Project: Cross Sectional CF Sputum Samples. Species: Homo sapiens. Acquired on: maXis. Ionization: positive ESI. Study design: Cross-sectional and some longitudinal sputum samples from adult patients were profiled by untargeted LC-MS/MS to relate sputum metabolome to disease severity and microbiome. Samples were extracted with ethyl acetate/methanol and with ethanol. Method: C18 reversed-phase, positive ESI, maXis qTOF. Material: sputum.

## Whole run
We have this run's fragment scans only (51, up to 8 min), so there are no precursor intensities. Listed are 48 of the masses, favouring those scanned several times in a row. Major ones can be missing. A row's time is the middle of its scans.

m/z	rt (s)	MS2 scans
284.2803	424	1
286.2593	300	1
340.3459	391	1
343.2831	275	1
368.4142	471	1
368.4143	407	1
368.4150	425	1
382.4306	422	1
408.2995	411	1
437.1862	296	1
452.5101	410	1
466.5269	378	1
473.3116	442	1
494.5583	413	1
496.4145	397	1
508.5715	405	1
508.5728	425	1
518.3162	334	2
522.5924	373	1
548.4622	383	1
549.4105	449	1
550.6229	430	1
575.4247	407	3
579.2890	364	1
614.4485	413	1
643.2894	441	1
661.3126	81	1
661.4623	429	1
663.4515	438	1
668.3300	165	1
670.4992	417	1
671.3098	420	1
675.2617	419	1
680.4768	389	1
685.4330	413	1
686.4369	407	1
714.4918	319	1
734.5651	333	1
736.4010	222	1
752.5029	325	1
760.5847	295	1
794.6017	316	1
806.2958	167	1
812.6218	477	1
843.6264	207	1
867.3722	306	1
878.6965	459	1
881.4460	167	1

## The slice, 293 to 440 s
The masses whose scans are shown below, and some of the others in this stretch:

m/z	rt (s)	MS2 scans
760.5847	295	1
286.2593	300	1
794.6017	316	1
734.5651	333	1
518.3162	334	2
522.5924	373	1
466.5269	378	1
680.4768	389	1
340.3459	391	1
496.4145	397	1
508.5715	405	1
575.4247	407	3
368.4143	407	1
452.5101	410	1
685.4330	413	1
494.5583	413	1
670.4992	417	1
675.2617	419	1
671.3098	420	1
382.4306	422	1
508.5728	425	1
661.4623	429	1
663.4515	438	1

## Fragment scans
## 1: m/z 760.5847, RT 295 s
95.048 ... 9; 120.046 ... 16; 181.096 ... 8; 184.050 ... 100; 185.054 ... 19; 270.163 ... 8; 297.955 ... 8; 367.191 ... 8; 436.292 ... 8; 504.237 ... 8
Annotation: A weak lead: PC 34:1, C42H83NO8P, [M]+.
Peak assignments:
- m/z 95.048 C6H7O+

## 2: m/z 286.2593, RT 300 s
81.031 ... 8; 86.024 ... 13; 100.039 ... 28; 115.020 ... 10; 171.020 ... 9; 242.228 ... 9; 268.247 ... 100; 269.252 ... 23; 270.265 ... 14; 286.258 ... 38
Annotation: Small ions: 86.024 C3H4NO2+.

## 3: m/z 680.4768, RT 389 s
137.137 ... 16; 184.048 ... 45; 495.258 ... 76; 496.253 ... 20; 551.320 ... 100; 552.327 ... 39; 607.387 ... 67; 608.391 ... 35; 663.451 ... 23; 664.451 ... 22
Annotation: Tentative composition C42H67NO4P+.

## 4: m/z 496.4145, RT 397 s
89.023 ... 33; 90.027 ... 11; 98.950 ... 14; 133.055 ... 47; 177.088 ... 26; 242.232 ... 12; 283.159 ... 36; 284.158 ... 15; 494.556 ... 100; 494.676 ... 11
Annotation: Small ions: 89.023 C3H5O3+.

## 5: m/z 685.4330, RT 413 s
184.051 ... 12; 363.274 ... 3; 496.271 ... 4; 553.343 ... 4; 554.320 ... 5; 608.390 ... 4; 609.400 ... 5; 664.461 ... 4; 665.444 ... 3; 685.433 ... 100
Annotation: Composition C42H63NaO4P+; not identified further. Another ion of the same compound would help confirm this.

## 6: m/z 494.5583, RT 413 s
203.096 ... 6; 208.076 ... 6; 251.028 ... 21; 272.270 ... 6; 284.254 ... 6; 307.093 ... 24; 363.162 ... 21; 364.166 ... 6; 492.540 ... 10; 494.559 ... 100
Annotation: Unassigned.

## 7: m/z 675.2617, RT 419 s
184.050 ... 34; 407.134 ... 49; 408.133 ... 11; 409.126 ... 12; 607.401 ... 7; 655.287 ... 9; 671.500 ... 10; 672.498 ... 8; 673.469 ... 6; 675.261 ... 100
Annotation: Tentative composition C32H44NaO14+.
Peak assignments:
- m/z 675.261 C32H44NaO14+ (precursor)
- m/z 409.126 C21H22NaO7+
- m/z 184.050 C10H9NaO2+•

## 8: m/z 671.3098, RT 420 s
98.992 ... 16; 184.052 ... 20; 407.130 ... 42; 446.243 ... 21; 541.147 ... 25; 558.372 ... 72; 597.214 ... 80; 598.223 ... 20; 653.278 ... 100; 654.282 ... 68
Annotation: Tentative formulas, best first: C38H47N4O3S2+, score 0.11. Precursor loses NH3 to 654.282.

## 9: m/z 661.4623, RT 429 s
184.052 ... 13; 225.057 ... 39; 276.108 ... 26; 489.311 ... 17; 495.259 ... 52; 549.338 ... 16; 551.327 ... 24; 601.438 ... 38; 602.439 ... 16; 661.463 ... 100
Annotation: Tentative composition C37H66NaO8+. This spectrum alone may not be enough to confirm it. Some main peaks are unassigned, so the spectrum may be mixed.

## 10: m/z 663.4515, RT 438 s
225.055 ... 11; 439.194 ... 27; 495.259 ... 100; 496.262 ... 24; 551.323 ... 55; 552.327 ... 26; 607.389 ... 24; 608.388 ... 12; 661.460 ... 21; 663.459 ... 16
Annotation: Composition C42H64O4P+; not identified further. Some main peaks are unassigned, so the spectrum may be mixed.

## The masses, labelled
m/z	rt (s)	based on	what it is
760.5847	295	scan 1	tentatively PC 34:1, C42H83NO8P [M]+
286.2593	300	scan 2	not assigned
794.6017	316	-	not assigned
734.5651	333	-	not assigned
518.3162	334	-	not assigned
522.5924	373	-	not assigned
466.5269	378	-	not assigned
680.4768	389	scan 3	tentatively C42H67NO4P+
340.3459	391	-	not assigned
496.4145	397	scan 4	not assigned
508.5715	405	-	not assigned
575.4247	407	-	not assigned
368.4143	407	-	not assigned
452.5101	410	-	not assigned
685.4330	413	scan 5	probably C42H63NaO4P+
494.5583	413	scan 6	not assigned
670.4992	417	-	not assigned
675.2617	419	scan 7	tentatively C32H44NaO14+
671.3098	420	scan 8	not assigned
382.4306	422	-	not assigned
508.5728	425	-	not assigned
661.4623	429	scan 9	tentatively C37H66NaO8+ (the spectrum may be mixed)
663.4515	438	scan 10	probably C42H64O4P+ (the spectrum may be mixed)